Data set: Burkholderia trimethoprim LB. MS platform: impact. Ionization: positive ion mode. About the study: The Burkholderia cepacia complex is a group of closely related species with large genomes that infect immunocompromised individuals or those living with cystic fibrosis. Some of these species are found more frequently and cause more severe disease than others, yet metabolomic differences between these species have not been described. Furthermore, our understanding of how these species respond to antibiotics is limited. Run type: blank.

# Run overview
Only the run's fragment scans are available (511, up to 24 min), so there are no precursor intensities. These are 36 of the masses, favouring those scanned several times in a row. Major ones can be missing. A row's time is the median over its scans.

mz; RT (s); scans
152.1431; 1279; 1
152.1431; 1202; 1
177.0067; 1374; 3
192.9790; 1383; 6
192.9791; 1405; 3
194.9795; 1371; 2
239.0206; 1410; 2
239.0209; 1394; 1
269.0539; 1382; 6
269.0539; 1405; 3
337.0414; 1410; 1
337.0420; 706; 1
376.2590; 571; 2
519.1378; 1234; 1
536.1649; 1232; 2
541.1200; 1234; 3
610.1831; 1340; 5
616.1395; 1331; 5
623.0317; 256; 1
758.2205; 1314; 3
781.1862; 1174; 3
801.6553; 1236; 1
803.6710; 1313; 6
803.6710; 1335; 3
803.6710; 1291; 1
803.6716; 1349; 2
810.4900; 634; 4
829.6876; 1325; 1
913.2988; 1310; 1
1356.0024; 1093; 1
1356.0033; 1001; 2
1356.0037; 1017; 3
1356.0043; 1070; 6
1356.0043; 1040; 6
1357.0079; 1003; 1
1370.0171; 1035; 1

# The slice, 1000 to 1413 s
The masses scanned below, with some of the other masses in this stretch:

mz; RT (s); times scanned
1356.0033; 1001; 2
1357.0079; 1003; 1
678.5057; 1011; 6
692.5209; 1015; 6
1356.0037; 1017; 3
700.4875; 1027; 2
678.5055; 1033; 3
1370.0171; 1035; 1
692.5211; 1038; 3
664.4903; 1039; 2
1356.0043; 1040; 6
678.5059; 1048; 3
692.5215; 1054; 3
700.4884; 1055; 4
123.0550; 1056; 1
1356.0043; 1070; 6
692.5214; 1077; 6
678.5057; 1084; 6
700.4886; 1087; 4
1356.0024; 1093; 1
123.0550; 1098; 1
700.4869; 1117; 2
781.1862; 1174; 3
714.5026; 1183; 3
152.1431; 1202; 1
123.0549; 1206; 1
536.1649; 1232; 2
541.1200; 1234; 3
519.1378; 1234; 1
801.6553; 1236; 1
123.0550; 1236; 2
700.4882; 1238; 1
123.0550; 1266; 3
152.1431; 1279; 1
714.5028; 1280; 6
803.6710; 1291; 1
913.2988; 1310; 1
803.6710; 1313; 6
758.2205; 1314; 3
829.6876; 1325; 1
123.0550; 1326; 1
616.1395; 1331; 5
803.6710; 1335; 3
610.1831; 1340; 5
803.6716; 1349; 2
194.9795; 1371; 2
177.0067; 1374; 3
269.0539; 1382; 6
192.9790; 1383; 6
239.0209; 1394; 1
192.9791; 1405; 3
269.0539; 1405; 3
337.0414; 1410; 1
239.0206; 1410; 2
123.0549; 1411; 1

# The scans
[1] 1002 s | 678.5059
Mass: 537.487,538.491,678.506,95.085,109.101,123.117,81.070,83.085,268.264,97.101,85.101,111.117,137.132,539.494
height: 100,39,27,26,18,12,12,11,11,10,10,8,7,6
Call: [M+H]+ of PE 31:0, C36H72NO8P (rule-based lipid annotation).
Peaks: 81.070: C6H9+ | 83.085: C6H11+ | 85.101: C6H13+ | 95.085: C7H11+ | 97.101: C7H13+ | 109.101: C8H13+ | 111.117: C8H15+ | 268.264: C17H34NO+ | 537.487: C34H65O4+ | 678.506: C36H73NO8P+ precursor

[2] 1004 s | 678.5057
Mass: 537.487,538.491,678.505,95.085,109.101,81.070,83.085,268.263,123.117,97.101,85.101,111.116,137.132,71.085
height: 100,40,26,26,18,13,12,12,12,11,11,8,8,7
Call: phosphatidylethanolamine; PE 31:0; C36H72NO8P; [M+H]+.
Peaks: 71.085: C5H11+ | 81.070: C6H9+ | 83.085: C6H11+ | 85.101: C6H13+ | 95.085: C7H11+ | 97.101: C7H13+ | 109.101: C8H13+ | 111.116: C8H15+ | 268.263: C17H34NO+ | 537.487: C34H65O4+ | 678.505: C36H73NO8P+ precursor

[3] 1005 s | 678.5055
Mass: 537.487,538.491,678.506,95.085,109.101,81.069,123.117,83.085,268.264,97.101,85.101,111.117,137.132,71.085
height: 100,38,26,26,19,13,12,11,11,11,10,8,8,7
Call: Fragments are those of a phosphatidylethanolamine. Mass fits PE 31:0, C36H72NO8P, as [M+H]+.
Peaks: 71.085: C5H11+ | 81.069: C6H9+ | 83.085: C6H11+ | 85.101: C6H13+ | 95.085: C7H11+ | 97.101: C7H13+ | 109.101: C8H13+ | 111.117: C8H15+ | 268.264: C17H34NO+ | 537.487: C34H65O4+ | 678.506: C36H73NO8P+ precursor

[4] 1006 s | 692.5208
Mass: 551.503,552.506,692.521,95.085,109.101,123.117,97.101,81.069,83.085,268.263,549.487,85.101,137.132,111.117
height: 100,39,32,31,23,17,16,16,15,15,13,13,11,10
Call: Fragments are those of a phosphatidylethanolamine. Mass fits PE 32:0, C37H74NO8P, as [M+H]+.
Peaks: 81.069: C6H9+ | 83.085: C6H11+ | 85.101: C6H13+ | 95.085: C7H11+ | 97.101: C7H13+ | 109.101: C8H13+ | 111.117: C8H15+ | 268.263: C17H34NO+ | 549.487: C35H65O4+ | 551.503: C35H67O4+ | 692.521: C37H75NO8P+ precursor

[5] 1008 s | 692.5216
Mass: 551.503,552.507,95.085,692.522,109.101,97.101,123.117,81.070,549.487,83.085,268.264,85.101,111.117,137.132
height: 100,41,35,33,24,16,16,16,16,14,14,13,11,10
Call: Fragments are those of a phosphatidylethanolamine. Mass fits PE 32:0, C37H74NO8P, as [M+H]+.
Peaks: 81.070: C6H9+ | 83.085: C6H11+ | 85.101: C6H13+ | 95.085: C7H11+ | 97.101: C7H13+ | 109.101: C8H13+ | 111.117: C8H15+ | 268.264: C17H34NO+ | 549.487: C35H65O4+ | 551.503: C35H67O4+ | 692.522: C37H75NO8P+ precursor

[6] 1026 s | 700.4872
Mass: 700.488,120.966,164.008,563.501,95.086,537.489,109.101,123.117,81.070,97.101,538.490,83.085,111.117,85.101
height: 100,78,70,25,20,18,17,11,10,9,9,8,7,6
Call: Ion formula C36H72NNaO8P+; adduct and structure open. Likely class: Glycerophospholipids.
Peaks: 81.070: C6H9+ | 83.085: C6H11+ | 85.101: C6H13+ | 95.086: C7H11+ | 97.101: C7H13+ | 109.101: C8H13+ | 111.117: C8H15+ | 164.008: C2H8NNaO4P+ | 563.501: C34H68NaO4+ | 700.488: C36H72NNaO8P+ precursor

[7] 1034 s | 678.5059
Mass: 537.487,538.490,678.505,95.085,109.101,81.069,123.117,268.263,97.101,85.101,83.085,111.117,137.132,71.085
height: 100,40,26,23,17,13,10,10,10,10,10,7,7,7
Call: phosphatidylethanolamine; PE 31:0; C36H72NO8P; [M+H]+.
Peaks: 71.085: C5H11+ | 81.069: C6H9+ | 83.085: C6H11+ | 85.101: C6H13+ | 95.085: C7H11+ | 97.101: C7H13+ | 109.101: C8H13+ | 111.117: C8H15+ | 268.263: C17H34NO+ | 537.487: C34H65O4+ | 678.505: C36H73NO8P+ precursor

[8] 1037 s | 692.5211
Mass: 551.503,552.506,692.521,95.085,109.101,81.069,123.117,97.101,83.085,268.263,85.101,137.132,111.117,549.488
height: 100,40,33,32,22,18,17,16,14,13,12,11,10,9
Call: Level 3: PE 32:0 | C37H74NO8P | [M+H]+. Sum composition; the individual chains are not resolved.
Peaks: 81.069: C6H9+ | 83.085: C6H11+ | 85.101: C6H13+ | 95.085: C7H11+ | 97.101: C7H13+ | 109.101: C8H13+ | 111.117: C8H15+ | 268.263: C17H34NO+ | 549.488: C35H65O4+ | 551.503: C35H67O4+ | 692.521: C37H75NO8P+ precursor

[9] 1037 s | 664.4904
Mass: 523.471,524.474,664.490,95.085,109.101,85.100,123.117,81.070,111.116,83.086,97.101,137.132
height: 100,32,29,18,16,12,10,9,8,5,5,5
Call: Level 3: PE 30:0 | C35H70NO8P | [M+H]+.
Peaks: 81.070: C6H9+ | 83.086: C6H11+ | 85.100: C6H13+ | 95.085: C7H11+ | 97.101: C7H13+ | 109.101: C8H13+ | 111.116: C8H15+ | 523.471: C33H63O4+ | 664.490: C35H71NO8P+ precursor

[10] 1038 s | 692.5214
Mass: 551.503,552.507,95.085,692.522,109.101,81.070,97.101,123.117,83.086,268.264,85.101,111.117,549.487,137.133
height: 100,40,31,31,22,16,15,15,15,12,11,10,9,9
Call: Level 3: PE 32:0 | C37H74NO8P | [M+H]+.
Peaks: 81.070: C6H9+ | 83.086: C6H11+ | 85.101: C6H13+ | 95.085: C7H11+ | 97.101: C7H13+ | 109.101: C8H13+ | 111.117: C8H15+ | 268.264: C17H34NO+ | 549.487: C35H65O4+ | 551.503: C35H67O4+ | 692.522: C37H75NO8P+ precursor

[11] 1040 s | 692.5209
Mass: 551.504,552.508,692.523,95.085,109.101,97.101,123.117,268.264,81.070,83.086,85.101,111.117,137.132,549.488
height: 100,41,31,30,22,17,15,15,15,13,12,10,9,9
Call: phosphatidylethanolamine; PE 32:0; C37H74NO8P; [M+H]+.
Peaks: 81.070: C6H9+ | 83.086: C6H11+ | 85.101: C6H13+ | 95.085: C7H11+ | 97.101: C7H13+ | 109.101: C8H13+ | 111.117: C8H15+ | 268.264: C17H34NO+ | 549.488: C35H65O4+ | 551.504: C35H67O4+ | 692.523: C37H75NO8P+ precursor

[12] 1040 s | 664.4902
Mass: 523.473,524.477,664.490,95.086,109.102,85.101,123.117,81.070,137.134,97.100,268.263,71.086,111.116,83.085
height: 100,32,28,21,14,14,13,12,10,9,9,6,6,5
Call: Level 3: PE 30:0 | C35H70NO8P | [M+H]+.
Peaks: 71.086: C5H11+ | 81.070: C6H9+ | 83.085: C6H11+ | 85.101: C6H13+ | 95.086: C7H11+ | 97.100: C7H13+ | 109.102: C8H13+ | 111.116: C8H15+ | 268.263: C17H34NO+ | 523.473: C33H63O4+ | 664.490: C35H71NO8P+ precursor

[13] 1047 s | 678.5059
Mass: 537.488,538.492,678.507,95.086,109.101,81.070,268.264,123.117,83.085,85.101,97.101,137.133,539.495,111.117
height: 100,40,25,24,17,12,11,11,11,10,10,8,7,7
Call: phosphatidylethanolamine; PE 31:0; C36H72NO8P; [M+H]+.
Peaks: 81.070: C6H9+ | 83.085: C6H11+ | 85.101: C6H13+ | 95.086: C7H11+ | 97.101: C7H13+ | 109.101: C8H13+ | 111.117: C8H15+ | 268.264: C17H34NO+ | 537.488: C34H65O4+ | 678.507: C36H73NO8P+ precursor

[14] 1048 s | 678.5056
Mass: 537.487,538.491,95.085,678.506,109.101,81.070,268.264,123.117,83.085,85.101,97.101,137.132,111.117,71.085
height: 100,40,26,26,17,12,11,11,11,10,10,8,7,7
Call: [M+H]+ of PE 31:0, C36H72NO8P (rule-based lipid annotation).
Peaks: 71.085: C5H11+ | 81.070: C6H9+ | 83.085: C6H11+ | 85.101: C6H13+ | 95.085: C7H11+ | 97.101: C7H13+ | 109.101: C8H13+ | 111.117: C8H15+ | 268.264: C17H34NO+ | 537.487: C34H65O4+ | 678.506: C36H73NO8P+ precursor

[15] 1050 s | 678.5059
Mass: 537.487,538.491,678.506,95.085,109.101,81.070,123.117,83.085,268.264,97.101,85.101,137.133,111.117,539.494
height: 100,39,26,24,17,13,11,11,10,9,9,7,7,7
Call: [M+H]+ of PE 31:0, C36H72NO8P (rule-based lipid annotation).
Peaks: 81.070: C6H9+ | 83.085: C6H11+ | 85.101: C6H13+ | 95.085: C7H11+ | 97.101: C7H13+ | 109.101: C8H13+ | 111.117: C8H15+ | 268.264: C17H34NO+ | 537.487: C34H65O4+ | 678.506: C36H73NO8P+ precursor

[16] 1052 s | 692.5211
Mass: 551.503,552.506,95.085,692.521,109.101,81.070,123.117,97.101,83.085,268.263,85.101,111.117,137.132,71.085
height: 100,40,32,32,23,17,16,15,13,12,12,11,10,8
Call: phosphatidylethanolamine; PE 32:0; C37H74NO8P; [M+H]+.
Peaks: 71.085: C5H11+ | 81.070: C6H9+ | 83.085: C6H11+ | 85.101: C6H13+ | 95.085: C7H11+ | 97.101: C7H13+ | 109.101: C8H13+ | 111.117: C8H15+ | 268.263: C17H34NO+ | 551.503: C35H67O4+ | 692.521: C37H75NO8P+ precursor

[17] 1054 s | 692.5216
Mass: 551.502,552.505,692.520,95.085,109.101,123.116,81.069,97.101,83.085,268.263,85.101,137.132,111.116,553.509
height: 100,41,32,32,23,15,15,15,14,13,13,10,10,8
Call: [M+H]+ of PE 32:0, C37H74NO8P (rule-based lipid annotation).
Peaks: 81.069: C6H9+ | 83.085: C6H11+ | 85.101: C6H13+ | 95.085: C7H11+ | 97.101: C7H13+ | 109.101: C8H13+ | 111.116: C8H15+ | 268.263: C17H34NO+ | 551.502: C35H67O4+ | 692.520: C37H75NO8P+ precursor

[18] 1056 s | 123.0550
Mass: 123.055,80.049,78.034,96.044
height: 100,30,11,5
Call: Likely Nicotinamide, NC(=O)c1cccnc1 or a close isomer (C6H6N2O, [M+H]+). Likely class: Pyridines and derivatives.
Structure candidates for C6H6N2O [M+H]+, most likely first: Nicotinamide, NC(=O)c1cccnc1: 0.45 | something else: 0.55
Peaks: 78.034: C5H4N+ loss of CH3NO | 80.049: C5H6N+ loss of HNCO | 96.044: C5H6NO+ loss of HCN | 123.055: C6H7N2O+ precursor

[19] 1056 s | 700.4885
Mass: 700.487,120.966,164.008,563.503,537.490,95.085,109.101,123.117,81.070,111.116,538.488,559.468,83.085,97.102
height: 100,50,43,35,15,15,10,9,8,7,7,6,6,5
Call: Ion formula C36H72NNaO8P+; adduct and structure open. Likely class: Glycerophospholipids.
Peaks: 81.070: C6H9+ | 83.085: C6H11+ | 95.085: C7H11+ | 97.102: C7H13+ | 109.101: C8H13+ | 111.116: C8H15+ | 164.008: C2H8NNaO4P+ | 559.468: C34H64NaO4+ | 700.487: C36H72NNaO8P+ precursor

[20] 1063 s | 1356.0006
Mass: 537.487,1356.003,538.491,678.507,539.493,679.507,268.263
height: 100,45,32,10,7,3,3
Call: Ion formula C72H145N2O16P2+; adduct and structure open. Another ion of the same compound would help confirm this. Much of the strong signal is not assigned to this ion.

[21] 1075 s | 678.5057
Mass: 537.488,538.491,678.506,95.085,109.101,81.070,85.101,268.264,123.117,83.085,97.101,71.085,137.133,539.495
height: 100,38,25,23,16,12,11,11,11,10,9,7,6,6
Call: PE 31:0, C36H72NO8P, [M+H]+; phosphatidylethanolamine by its class-specific fragments.
Peaks: 71.085: C5H11+ | 81.070: C6H9+ | 83.085: C6H11+ | 85.101: C6H13+ | 95.085: C7H11+ | 97.101: C7H13+ | 109.101: C8H13+ | 268.264: C17H34NO+ | 537.488: C34H65O4+ | 678.506: C36H73NO8P+ precursor

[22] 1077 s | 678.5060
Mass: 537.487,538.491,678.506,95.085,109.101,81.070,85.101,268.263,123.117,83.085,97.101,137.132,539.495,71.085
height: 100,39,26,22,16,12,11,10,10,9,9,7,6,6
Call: Lipid: PE 31:0 (C36H72NO8P, [M+H]+).
Peaks: 71.085: C5H11+ | 81.070: C6H9+ | 83.085: C6H11+ | 85.101: C6H13+ | 95.085: C7H11+ | 97.101: C7H13+ | 109.101: C8H13+ | 268.263: C17H34NO+ | 537.487: C34H65O4+ | 678.506: C36H73NO8P+ precursor

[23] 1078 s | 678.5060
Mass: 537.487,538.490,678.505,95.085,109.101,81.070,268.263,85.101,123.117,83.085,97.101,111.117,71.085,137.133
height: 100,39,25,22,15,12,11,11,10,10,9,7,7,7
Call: [M+H]+ of PE 31:0, C36H72NO8P (rule-based lipid annotation).
Peaks: 71.085: C5H11+ | 81.070: C6H9+ | 83.085: C6H11+ | 85.101: C6H13+ | 95.085: C7H11+ | 97.101: C7H13+ | 109.101: C8H13+ | 111.117: C8H15+ | 268.263: C17H34NO+ | 537.487: C34H65O4+ | 678.505: C36H73NO8P+ precursor

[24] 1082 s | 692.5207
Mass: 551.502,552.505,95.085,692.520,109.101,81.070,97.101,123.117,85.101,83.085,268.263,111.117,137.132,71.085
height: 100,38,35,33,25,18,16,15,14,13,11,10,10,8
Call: phosphatidylethanolamine; PE 32:0; C37H74NO8P; [M+H]+. Sum composition; the individual chains are not resolved.
Peaks: 71.085: C5H11+ | 81.070: C6H9+ | 83.085: C6H11+ | 85.101: C6H13+ | 95.085: C7H11+ | 97.101: C7H13+ | 109.101: C8H13+ | 111.117: C8H15+ | 268.263: C17H34NO+ | 551.502: C35H67O4+ | 692.520: C37H75NO8P+ precursor

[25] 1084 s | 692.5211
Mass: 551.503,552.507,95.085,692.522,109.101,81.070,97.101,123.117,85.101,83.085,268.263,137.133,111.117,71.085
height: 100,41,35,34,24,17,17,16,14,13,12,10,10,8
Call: phosphatidylethanolamine; PE 32:0; C37H74NO8P; [M+H]+.
Peaks: 71.085: C5H11+ | 81.070: C6H9+ | 83.085: C6H11+ | 85.101: C6H13+ | 95.085: C7H11+ | 97.101: C7H13+ | 109.101: C8H13+ | 111.117: C8H15+ | 268.263: C17H34NO+ | 551.503: C35H67O4+ | 692.522: C37H75NO8P+ precursor

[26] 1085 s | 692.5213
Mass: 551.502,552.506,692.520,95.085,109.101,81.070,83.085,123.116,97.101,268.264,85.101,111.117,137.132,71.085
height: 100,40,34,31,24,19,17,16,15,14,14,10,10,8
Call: [M+H]+ of PE 32:0, C37H74NO8P (rule-based lipid annotation). Only the total of carbons and double bonds is known.
Peaks: 71.085: C5H11+ | 81.070: C6H9+ | 83.085: C6H11+ | 85.101: C6H13+ | 95.085: C7H11+ | 97.101: C7H13+ | 109.101: C8H13+ | 111.117: C8H15+ | 268.264: C17H34NO+ | 551.502: C35H67O4+ | 692.520: C37H75NO8P+ precursor

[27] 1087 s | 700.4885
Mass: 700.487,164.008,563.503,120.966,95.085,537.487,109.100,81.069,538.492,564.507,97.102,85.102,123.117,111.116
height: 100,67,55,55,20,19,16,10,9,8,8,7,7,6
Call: Likely formula C36H72NO8P ([M+Na]+, ion C36H72NNaO8P+). Likely class: Glycerophospholipids.
Peaks: 81.069: C6H9+ | 85.102: C6H13+ | 95.085: C7H11+ | 97.102: C7H13+ | 109.100: C8H13+ | 111.116: C8H15+ | 164.008: C2H8NNaO4P+ | 563.503: C34H68NaO4+ | 700.487: C36H72NNaO8P+ precursor

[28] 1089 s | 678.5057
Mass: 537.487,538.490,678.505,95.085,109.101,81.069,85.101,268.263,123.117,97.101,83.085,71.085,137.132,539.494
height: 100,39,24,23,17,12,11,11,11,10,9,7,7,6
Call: Fragments are those of a phosphatidylethanolamine. Mass fits PE 31:0, C36H72NO8P, as [M+H]+.
Peaks: 71.085: C5H11+ | 81.069: C6H9+ | 83.085: C6H11+ | 85.101: C6H13+ | 95.085: C7H11+ | 97.101: C7H13+ | 109.101: C8H13+ | 268.263: C17H34NO+ | 537.487: C34H65O4+ | 678.505: C36H73NO8P+ precursor

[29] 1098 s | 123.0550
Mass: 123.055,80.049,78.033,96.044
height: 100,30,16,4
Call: Likely Nicotinamide, NC(=O)c1cccnc1 or a close isomer (C6H6N2O, [M+H]+). Likely class: Pyridines and derivatives.
Structure candidates for C6H6N2O [M+H]+, most likely first: Nicotinamide, NC(=O)c1cccnc1: 0.45 | something else: 0.55
Peaks: 78.033: C5H4N+ loss of CH3NO | 80.049: C5H6N+ loss of HNCO | 96.044: C5H6NO+ loss of HCN | 123.055: C6H7N2O+ precursor

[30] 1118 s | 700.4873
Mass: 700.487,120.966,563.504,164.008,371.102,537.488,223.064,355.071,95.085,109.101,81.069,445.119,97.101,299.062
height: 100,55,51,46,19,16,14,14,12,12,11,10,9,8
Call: Small ions: 109.101 C8H13+, 97.101 C7H13+, 95.085 C7H11+. No formula scored well. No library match.

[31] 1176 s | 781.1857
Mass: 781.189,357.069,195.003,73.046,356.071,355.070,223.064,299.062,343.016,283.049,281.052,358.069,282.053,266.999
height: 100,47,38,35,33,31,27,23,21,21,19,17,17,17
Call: No formula scored well. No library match.

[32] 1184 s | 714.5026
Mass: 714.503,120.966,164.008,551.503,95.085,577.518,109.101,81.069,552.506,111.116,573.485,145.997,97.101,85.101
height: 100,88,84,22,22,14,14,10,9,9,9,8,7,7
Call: Ion formula C37H74NNaO8P+; adduct and structure open. Likely class: Glycerophospholipids.
Peaks: 81.069: C6H9+ | 85.101: C6H13+ | 95.085: C7H11+ | 97.101: C7H13+ | 109.101: C8H13+ | 111.116: C8H15+ | 145.997: C2H6NNaO3P+ | 164.008: C2H8NNaO4P+ | 573.485: C35H66NaO4+ | 577.518: C35H70NaO4+ | 714.503: C37H74NNaO8P+ precursor

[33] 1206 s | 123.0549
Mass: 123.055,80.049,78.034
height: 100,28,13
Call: Likely Nicotinamide, NC(=O)c1cccnc1 or a close isomer (C6H6N2O, [M+H]+). Likely class: Pyridines and derivatives.
Structure candidates for C6H6N2O [M+H]+, most likely first: Nicotinamide, NC(=O)c1cccnc1: 0.47 | something else: 0.53
Peaks: 78.034: C5H4N+ loss of CH3NO | 80.049: C5H6N+ loss of HNCO | 123.055: C6H7N2O+ precursor

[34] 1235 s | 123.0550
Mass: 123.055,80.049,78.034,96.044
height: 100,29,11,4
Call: Likely Nicotinamide, NC(=O)c1cccnc1 or a close isomer (C6H6N2O, [M+H]+). Likely class: Pyridines and derivatives.
Structure candidates for C6H6N2O [M+H]+, most likely first: Nicotinamide, NC(=O)c1cccnc1: 0.45 | something else: 0.55
Peaks: 78.034: C5H4N+ loss of CH3NO | 80.049: C5H6N+ loss of HNCO | 96.044: C5H6NO+ loss of HCN | 123.055: C6H7N2O+ precursor

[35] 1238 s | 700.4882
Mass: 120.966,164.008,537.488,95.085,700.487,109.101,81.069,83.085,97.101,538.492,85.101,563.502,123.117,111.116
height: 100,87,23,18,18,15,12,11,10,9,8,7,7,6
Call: Ion formula C36H72NNaO8P+; adduct and structure open. Likely class: Glycerophospholipids.
Peaks: 81.069: C6H9+ | 83.085: C6H11+ | 85.101: C6H13+ | 95.085: C7H11+ | 97.101: C7H13+ | 109.101: C8H13+ | 111.116: C8H15+ | 164.008: C2H8NNaO4P+ | 563.502: C34H68NaO4+ | 700.487: C36H72NNaO8P+ precursor

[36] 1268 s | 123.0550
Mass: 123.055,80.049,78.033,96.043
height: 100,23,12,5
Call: Likely Nicotinamide, NC(=O)c1cccnc1 or a close isomer (C6H6N2O, [M+H]+). Likely class: Pyridines and derivatives.
Structure candidates for C6H6N2O [M+H]+, most likely first: Nicotinamide, NC(=O)c1cccnc1: 0.45 | something else: 0.55
Peaks: 78.033: C5H4N+ loss of CH3NO | 80.049: C5H6N+ loss of HNCO | 96.043: C5H6NO+ loss of HCN | 123.055: C6H7N2O+ precursor

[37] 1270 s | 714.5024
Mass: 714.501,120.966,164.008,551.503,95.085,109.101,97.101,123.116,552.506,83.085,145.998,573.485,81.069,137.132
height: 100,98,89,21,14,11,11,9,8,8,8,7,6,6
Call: Ion formula C37H74NNaO8P+; adduct and structure open. Likely class: Glycerophospholipids.
Peaks: 83.085: C6H11+ | 95.085: C7H11+ | 97.101: C7H13+ | 109.101: C8H13+ | 145.998: C2H6NNaO3P+ | 164.008: C2H8NNaO4P+ | 573.485: C35H66NaO4+ | 714.501: C37H74NNaO8P+ precursor

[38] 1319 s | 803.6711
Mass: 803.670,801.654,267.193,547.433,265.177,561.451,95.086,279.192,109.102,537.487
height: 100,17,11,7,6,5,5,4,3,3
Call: Small ions: 109.102 C8H13+, 95.086 C7H11+. No formula scored well. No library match.

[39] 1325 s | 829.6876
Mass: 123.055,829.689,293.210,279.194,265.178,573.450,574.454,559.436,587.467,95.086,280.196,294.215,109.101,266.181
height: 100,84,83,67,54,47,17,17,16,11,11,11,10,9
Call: Small ions: 109.101 C8H13+, 95.086 C7H11+. No formula scored well. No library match.

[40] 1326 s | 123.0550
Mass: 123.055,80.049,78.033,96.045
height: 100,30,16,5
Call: Likely Nicotinamide, NC(=O)c1cccnc1 or a close isomer (C6H6N2O, [M+H]+). Likely class: Pyridines and derivatives.
Structure candidates for C6H6N2O [M+H]+, most likely first: Nicotinamide, NC(=O)c1cccnc1: 0.45 | something else: 0.55
Peaks: 78.033: C5H4N+ loss of CH3NO | 80.049: C5H6N+ loss of HNCO | 96.045: C5H6NO+ loss of HCN | 123.055: C6H7N2O+ precursor

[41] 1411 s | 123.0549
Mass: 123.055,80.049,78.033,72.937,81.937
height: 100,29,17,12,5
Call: [M+H]+ of C6H6N2O; best candidate, uncertain: Nicotinamide, NC(=O)c1cccnc1. Likely class: Pyridines and derivatives.
Structure candidates for C6H6N2O [M+H]+, most likely first: Nicotinamide, NC(=O)c1cccnc1: 0.68 | Isonicotinamide, NC(=O)c1ccncc1: 0.04 | something else: 0.28
Peaks: 78.033: C5H4N+ loss of CH3NO | 80.049: C5H6N+ loss of HNCO | 123.055: C6H7N2O+ precursor

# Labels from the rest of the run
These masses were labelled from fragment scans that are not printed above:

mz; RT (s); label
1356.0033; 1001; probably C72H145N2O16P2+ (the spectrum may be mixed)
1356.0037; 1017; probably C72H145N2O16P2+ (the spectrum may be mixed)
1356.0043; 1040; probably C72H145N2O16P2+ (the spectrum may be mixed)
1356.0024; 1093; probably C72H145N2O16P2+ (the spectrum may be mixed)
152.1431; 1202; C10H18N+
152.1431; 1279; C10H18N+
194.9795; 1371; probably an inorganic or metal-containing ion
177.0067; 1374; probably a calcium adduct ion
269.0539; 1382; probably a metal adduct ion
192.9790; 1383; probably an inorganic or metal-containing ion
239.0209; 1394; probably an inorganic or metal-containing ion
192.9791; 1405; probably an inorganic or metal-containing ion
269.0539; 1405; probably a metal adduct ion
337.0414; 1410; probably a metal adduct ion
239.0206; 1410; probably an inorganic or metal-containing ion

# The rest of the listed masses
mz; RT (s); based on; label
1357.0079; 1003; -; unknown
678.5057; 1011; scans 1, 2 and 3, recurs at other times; PE 31:0, C36H72NO8P [M+H]+ (perhaps background, or a peak's tail)
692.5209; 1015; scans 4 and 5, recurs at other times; PE 32:0, C37H74NO8P [M+H]+ (perhaps background, or a peak's tail)
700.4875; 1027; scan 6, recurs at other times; C36H72NNaO8P+ (perhaps background, or a peak's tail)
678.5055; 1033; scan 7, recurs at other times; PE 31:0, C36H72NO8P [M+H]+ (perhaps background, or a peak's tail)
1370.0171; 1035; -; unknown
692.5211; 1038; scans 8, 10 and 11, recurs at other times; PE 32:0, C37H74NO8P [M+H]+ (perhaps background, or a peak's tail)
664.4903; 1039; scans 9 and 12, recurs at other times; PE 30:0, C35H70NO8P [M+H]+ (perhaps background, or a peak's tail)
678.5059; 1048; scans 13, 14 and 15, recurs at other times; PE 31:0, C36H72NO8P [M+H]+ (perhaps background, or a peak's tail)
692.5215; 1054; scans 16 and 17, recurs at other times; PE 32:0, C37H74NO8P [M+H]+ (perhaps background, or a peak's tail)
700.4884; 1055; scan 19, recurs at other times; C36H72NNaO8P+ (perhaps background, or a peak's tail)
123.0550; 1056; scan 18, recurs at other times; likely Nicotinamide or an isomer, C6H6N2O [M+H]+ (perhaps background, or a peak's tail)
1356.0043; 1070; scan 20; probably C72H145N2O16P2+ (the spectrum may be mixed)
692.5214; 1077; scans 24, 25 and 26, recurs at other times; PE 32:0, C37H74NO8P [M+H]+ (perhaps background, or a peak's tail)
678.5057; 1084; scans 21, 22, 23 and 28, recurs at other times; PE 31:0, C36H72NO8P [M+H]+ (perhaps background, or a peak's tail)
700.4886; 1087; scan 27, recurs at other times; probably C36H72NO8P [M+Na]+ (perhaps background, or a peak's tail)
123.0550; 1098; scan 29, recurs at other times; likely Nicotinamide or an isomer, C6H6N2O [M+H]+ (perhaps background, or a peak's tail)
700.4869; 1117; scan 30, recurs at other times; unknown (perhaps background, or a peak's tail)
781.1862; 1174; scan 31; unknown
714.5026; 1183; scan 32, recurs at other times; C37H74NNaO8P+ (perhaps background, or a peak's tail)
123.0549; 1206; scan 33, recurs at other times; likely Nicotinamide or an isomer, C6H6N2O [M+H]+ (perhaps background, or a peak's tail)
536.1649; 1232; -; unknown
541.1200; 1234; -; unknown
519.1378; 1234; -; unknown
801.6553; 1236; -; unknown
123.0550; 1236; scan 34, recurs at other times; likely Nicotinamide or an isomer, C6H6N2O [M+H]+ (perhaps background, or a peak's tail)
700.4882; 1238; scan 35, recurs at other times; C36H72NNaO8P+ (perhaps background, or a peak's tail)
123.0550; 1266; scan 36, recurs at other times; likely Nicotinamide or an isomer, C6H6N2O [M+H]+ (perhaps background, or a peak's tail)
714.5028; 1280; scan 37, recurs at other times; C37H74NNaO8P+ (perhaps background, or a peak's tail)
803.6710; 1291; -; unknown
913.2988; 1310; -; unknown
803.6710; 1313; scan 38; unknown
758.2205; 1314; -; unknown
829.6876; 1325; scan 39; unknown
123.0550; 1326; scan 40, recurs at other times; likely Nicotinamide or an isomer, C6H6N2O [M+H]+ (perhaps background, or a peak's tail)
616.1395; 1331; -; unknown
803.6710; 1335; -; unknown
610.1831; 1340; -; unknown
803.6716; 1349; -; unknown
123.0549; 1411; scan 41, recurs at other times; tentatively Nicotinamide, C6H6N2O [M+H]+ (perhaps background, or a peak's tail)